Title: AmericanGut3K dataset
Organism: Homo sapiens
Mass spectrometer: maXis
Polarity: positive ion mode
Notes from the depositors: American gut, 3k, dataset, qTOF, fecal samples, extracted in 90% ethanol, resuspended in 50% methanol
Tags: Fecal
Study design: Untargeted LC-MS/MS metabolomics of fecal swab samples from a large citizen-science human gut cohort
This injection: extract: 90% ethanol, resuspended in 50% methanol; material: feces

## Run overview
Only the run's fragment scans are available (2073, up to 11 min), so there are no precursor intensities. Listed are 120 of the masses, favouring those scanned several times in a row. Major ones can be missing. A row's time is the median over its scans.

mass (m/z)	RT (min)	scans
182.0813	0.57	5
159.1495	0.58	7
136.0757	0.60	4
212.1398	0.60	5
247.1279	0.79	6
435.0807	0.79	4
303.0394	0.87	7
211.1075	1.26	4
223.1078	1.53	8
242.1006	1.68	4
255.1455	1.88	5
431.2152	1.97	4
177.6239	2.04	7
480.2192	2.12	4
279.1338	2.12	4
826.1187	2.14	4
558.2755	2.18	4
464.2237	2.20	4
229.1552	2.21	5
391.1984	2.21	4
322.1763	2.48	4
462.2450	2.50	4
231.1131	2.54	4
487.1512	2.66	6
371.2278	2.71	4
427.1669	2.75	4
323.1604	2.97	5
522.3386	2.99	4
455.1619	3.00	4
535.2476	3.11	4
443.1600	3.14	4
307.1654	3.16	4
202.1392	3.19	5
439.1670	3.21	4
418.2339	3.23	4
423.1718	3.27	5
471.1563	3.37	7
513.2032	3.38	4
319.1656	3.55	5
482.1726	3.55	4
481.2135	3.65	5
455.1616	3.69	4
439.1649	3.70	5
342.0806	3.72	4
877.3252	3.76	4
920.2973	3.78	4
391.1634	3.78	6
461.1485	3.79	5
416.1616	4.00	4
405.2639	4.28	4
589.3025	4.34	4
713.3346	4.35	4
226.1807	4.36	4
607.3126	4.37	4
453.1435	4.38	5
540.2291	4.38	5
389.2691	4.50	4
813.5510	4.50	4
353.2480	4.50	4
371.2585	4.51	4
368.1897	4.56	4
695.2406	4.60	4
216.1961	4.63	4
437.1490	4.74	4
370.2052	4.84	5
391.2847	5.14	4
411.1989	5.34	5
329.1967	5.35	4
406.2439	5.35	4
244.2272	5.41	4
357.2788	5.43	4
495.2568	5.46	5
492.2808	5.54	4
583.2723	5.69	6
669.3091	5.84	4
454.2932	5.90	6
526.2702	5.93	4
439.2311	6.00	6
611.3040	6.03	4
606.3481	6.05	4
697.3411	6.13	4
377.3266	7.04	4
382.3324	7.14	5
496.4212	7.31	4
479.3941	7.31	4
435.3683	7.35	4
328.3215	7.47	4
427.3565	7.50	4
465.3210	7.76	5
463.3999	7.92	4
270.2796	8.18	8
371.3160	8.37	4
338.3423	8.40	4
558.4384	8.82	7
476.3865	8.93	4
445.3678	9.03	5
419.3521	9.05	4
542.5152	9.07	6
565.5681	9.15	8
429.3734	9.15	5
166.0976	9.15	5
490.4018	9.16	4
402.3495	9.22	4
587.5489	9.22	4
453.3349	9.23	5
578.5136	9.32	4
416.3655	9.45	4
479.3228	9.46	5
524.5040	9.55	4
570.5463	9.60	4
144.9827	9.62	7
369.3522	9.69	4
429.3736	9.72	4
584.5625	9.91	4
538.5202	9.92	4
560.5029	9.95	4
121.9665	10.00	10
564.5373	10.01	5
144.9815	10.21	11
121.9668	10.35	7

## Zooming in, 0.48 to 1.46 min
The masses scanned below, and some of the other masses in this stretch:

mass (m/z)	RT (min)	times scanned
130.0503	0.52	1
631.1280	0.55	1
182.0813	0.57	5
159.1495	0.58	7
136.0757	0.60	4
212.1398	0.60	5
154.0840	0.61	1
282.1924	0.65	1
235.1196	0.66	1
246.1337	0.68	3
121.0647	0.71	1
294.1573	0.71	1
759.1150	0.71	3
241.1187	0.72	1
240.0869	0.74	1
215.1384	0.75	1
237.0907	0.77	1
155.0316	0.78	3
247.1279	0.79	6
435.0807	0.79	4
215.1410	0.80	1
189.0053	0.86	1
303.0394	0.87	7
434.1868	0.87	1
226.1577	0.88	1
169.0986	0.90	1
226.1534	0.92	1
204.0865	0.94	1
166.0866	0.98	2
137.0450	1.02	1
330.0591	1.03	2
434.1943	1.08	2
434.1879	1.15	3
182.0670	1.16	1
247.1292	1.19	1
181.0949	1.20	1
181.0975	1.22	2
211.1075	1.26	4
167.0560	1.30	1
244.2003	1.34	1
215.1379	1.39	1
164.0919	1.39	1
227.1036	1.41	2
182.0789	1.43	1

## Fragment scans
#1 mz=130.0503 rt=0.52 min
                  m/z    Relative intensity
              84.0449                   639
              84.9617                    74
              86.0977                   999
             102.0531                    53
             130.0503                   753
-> Ion formula C5H8NO3+; adduct and structure open.

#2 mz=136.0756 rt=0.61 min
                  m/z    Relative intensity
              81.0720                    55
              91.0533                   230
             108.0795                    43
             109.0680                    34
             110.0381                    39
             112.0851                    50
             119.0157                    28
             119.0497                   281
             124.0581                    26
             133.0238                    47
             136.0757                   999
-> Ion formula C8H10NO+; adduct and structure open. A better scan would help confirm this.

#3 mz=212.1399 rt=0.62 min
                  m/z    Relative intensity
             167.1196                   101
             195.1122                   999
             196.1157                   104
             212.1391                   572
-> Ion formula C10H18N3O2+; adduct and structure open. Estimated probability 0.98.
Possible structures for C10H17N3O2 [M+H]+ (probability): 0.14 NCCCC1NC(=O)C2CCCN2C1=O; 0.86 something else

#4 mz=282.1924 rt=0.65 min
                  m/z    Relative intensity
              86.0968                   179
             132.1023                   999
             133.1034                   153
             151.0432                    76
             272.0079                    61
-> C12H28NO6+; most likely C12H27NO6 as [M+H]+. No structure assigned. A better scan would help confirm this. Estimated probability 0.77.
Possible structures for C12H27NO6 [M+H]+ (probability): 0.13 OCCOCCOCCOCCN(CCO)CCO; 0.05 OCCOCCNCCOCCOCCOCCO; 0.82 something else

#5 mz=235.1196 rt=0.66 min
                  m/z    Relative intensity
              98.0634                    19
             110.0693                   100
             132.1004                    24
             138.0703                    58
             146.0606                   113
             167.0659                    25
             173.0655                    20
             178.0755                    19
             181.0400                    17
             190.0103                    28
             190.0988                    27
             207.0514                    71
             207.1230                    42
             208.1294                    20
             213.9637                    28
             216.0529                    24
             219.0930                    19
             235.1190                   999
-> Tentatively Cyclo(his-pro), O=C1C(Cc2cnc[nH]2)N=C(O)C2CCCN12 (C11H14N4O2, [M+H]+).

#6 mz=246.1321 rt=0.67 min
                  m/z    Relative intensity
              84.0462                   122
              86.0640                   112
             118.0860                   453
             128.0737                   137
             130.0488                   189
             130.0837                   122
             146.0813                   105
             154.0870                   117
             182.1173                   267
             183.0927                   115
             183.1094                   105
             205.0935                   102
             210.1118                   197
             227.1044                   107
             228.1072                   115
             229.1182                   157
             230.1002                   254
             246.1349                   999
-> Losses from the precursor: 2 H2O to 210.1118, CH2O2 + H2O to 182.1173. Fragments with one fitting formula: 146.0813 C6H12NO3+, 118.0860 C5H12NO2+.

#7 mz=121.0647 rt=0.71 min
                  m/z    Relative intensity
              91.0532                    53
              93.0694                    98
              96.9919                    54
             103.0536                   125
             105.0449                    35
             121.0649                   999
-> Ion formula C8H9O+; adduct and structure open. Estimated probability 1.00.

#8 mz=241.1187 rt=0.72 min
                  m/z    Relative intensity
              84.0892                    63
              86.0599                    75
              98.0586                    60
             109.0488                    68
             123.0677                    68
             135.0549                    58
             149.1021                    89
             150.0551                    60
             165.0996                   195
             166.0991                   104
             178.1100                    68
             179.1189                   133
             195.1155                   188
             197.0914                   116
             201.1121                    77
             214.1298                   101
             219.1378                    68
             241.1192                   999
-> Fragments: 201.1121 C10H17O4+, 197.0914 C9H13N2O3+, 179.1189 C10H15N2O+. Ion formula probably C11H17N2O4+.

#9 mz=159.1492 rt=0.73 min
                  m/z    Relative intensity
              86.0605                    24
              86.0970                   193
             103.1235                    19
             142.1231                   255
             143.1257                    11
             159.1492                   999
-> Fragments: 142.1231 C8H16NO+, 103.1235 C5H15N2+, 86.0970 C5H12N+, 86.0605 C4H8NO+. [M+H]+ of C8H18N2O: C3:0 Cadaverine, CCC(=O)NCCCCCN. Estimated probability 0.97. Class: Carboxylic acids and derivatives.
Possible structures for C8H18N2O [M+H]+ (probability): 0.97 C3:0 Cadaverine, CCC(=O)NCCCCCN; 0.03 something else

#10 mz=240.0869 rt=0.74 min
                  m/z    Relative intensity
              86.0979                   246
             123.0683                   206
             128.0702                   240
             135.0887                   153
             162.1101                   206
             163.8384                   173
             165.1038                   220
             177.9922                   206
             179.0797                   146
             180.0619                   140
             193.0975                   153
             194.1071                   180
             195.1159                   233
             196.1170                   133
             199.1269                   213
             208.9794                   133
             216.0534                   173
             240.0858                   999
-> Ion formula probably C11H14NO5+. A better scan would help confirm this.

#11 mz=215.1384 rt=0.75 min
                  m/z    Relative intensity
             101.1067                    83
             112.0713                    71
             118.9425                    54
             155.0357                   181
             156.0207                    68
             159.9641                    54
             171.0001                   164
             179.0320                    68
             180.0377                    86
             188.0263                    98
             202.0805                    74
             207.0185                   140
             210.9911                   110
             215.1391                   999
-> Ion formula probably C10H19N2O3+. A better scan would help confirm this.

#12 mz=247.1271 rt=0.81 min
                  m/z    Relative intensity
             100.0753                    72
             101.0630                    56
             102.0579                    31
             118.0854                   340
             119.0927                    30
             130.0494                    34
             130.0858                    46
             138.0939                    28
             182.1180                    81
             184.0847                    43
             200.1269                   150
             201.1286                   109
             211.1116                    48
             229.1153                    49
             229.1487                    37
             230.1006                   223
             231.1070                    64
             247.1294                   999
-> Losses from the precursor: NH3 to 230.1006, C5H7NO3 to 118.0854. Fragments with one fitting formula: 130.0494 C5H8NO3+.

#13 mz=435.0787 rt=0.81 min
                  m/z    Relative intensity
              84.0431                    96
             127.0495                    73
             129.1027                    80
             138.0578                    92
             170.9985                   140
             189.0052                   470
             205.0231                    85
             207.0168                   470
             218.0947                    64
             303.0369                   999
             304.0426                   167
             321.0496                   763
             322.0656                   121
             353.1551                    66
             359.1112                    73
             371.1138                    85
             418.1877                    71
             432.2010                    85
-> Losses from the precursor: C5H8O4 to 303.0369. Fragments with one fitting formula: 129.1027 C6H13N2O+.

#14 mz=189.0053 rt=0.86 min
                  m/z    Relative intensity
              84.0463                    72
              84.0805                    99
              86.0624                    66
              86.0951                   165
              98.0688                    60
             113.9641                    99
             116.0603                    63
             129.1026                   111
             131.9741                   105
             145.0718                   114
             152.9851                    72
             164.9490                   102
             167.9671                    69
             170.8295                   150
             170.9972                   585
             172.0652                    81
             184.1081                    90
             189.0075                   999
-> Losses from the precursor: 2 H2O to 152.9851.

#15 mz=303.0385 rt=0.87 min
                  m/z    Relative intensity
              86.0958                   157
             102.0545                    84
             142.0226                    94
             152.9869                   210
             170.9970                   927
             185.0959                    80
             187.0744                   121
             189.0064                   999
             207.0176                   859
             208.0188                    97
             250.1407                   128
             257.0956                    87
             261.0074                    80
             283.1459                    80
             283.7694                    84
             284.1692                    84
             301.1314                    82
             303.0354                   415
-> Reads as metal adduct ion. A better scan would help confirm this. Estimated probability 0.72.

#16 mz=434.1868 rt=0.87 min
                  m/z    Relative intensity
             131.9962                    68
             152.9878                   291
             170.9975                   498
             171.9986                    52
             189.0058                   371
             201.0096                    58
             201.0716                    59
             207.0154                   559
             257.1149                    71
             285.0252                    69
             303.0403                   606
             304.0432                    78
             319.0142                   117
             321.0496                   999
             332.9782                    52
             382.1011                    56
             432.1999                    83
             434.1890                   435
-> Ion formula probably C23H29N3NaO2S+. A better scan would help confirm this.

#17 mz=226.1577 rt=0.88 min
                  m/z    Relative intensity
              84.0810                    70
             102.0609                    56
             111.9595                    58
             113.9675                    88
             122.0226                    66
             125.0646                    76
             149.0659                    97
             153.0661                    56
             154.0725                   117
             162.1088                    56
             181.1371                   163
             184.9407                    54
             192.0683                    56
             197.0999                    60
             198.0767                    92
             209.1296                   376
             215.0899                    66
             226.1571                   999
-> Losses from the precursor: CH3NO to 181.1371. Fragments with one fitting formula: 84.0810 C5H10N+.

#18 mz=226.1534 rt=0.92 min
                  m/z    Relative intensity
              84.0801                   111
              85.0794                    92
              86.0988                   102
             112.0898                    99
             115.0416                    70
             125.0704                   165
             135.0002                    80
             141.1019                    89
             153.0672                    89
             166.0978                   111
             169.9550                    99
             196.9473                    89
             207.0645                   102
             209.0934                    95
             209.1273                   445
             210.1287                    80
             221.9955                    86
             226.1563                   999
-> Losses from the precursor: NH3 to 209.1273. Fragments with one fitting formula: 84.0801 C5H10N+.

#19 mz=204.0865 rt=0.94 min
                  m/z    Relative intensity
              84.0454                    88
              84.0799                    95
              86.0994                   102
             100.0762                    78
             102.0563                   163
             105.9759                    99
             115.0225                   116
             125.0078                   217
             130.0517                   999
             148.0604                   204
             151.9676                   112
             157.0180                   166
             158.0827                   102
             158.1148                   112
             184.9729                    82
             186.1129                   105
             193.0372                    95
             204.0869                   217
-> C8H14NO5+; most likely C8H13NO5 as [M+H]+. No structure assigned. Some main peaks are unassigned, so the spectrum may be mixed.

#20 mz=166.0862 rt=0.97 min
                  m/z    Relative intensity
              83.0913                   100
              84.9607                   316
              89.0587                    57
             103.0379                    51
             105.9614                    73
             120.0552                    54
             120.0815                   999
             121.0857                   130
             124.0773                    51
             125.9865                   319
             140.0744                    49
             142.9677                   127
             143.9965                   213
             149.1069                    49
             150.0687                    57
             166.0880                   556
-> Losses from the precursor: CH2O2 to 120.0815. Fragments with one fitting formula: 120.0815 C8H10N+, 120.0552 C6H6N3+.

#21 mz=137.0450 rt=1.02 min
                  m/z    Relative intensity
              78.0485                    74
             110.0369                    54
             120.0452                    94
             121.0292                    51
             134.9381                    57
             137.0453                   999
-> Ion formula probably C4H9O5+. Possibly formed in the source.

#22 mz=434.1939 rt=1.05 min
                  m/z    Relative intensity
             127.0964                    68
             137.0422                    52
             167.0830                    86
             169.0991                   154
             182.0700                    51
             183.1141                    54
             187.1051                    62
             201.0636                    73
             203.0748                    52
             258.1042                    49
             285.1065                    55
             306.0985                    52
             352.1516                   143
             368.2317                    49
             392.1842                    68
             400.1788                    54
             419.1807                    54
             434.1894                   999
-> Losses from the precursor: C2H2O to 392.1842.

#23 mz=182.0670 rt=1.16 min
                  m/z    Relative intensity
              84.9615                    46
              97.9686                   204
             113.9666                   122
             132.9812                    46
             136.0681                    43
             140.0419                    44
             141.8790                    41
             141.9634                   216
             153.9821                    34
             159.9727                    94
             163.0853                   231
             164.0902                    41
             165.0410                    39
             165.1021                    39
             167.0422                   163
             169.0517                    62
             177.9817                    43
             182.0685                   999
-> Ion formula probably C6H8N5O2+. A better scan would help confirm this.

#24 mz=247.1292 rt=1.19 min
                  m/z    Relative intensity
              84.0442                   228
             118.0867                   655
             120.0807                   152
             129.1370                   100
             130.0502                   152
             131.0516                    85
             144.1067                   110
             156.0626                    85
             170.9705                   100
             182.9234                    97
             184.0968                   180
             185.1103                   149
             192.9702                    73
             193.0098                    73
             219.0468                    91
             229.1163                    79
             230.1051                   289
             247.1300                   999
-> Fragment formulas: 184.0968 C9H14NO3+, 118.0867 C5H12NO2+, 84.0442 C4H6NO+. Tentatively 2-amino-5-[[(1S)-1-carboxybutyl]amino]-5-oxopentanoic acid, CCCC(NC(=O)CCC(N)C(=O)O)C(=O)O or a related isomer (C10H18N2O5, [M+H]+).

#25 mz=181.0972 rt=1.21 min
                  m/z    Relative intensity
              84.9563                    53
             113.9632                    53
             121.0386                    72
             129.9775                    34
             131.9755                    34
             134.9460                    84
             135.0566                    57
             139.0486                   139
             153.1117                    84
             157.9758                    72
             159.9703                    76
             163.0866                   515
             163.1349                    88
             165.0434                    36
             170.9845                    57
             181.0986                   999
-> Ion formula probably C9H13N2O2+.

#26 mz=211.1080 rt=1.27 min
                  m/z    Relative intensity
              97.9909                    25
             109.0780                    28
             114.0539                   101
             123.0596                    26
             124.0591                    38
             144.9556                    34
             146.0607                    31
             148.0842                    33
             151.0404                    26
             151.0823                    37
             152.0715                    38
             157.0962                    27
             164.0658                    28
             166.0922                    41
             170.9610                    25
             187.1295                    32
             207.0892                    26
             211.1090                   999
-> Ion formula probably C10H15N2O3+. A better scan would help confirm this.

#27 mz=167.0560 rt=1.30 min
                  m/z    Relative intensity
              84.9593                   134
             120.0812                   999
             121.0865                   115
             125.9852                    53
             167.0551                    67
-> Ion formula probably C6H7N4O2+. Some main peaks are unassigned, so the spectrum may be mixed.

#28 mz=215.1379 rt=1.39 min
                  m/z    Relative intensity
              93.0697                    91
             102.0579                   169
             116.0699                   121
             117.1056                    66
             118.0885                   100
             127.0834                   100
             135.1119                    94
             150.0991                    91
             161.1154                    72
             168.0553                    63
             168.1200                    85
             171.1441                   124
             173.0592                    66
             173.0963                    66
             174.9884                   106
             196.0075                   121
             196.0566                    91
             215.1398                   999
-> Ion formula probably C10H19N2O3+. A better scan would help confirm this.

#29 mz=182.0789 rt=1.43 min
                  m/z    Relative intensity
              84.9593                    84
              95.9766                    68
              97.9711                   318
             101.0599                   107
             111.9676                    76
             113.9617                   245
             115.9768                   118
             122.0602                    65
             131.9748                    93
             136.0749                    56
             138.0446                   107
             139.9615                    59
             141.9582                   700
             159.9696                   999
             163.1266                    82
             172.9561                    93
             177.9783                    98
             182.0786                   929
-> Reads as inorganic or metal-containing ion. Estimated probability 0.80.

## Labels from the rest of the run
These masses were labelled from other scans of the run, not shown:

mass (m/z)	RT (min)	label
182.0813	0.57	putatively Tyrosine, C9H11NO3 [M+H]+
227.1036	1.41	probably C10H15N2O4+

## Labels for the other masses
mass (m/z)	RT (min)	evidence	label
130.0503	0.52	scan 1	probably C5H8NO3+
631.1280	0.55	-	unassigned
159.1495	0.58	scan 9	C3:0 Cadaverine, C8H18N2O [M+H]+
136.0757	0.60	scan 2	probably C8H10NO+
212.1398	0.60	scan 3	C10H18N3O2+
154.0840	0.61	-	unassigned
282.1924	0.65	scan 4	probably C12H27NO6 [M+H]+
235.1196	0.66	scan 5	tentatively Cyclo(his-pro), C11H14N4O2 [M+H]+
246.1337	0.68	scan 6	unassigned
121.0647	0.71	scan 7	C8H9O+
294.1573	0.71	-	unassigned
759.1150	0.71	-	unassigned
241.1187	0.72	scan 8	tentatively C11H17N2O4+
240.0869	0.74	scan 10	tentatively C11H14NO5+
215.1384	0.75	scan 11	tentatively C10H19N2O3+
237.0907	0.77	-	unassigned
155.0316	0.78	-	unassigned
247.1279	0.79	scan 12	unassigned
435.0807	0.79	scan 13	unassigned
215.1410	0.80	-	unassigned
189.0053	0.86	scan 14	unassigned
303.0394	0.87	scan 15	probably a metal adduct ion
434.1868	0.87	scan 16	tentatively C23H29N3NaO2S+
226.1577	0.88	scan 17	unassigned
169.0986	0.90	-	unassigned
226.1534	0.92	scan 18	unassigned
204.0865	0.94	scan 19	probably C8H13NO5 [M+H]+ (the spectrum may be mixed)
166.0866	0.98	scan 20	unassigned
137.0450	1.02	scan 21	tentatively C4H9O5+
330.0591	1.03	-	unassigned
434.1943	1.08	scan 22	unassigned
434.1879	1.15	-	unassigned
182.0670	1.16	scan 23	tentatively C6H8N5O2+
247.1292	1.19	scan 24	tentatively 2-amino-5-[[(1S)-1-carboxybutyl]amino]-5-oxopentanoic acid or an isomer, C10H18N2O5 [M+H]+
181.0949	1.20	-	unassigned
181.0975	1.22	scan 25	tentatively C9H13N2O2+
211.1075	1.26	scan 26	tentatively C10H15N2O3+
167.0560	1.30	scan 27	tentatively C6H7N4O2+ (the spectrum may be mixed)
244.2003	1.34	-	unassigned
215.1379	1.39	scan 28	tentatively C10H19N2O3+
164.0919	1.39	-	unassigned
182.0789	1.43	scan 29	probably an inorganic or metal-containing ion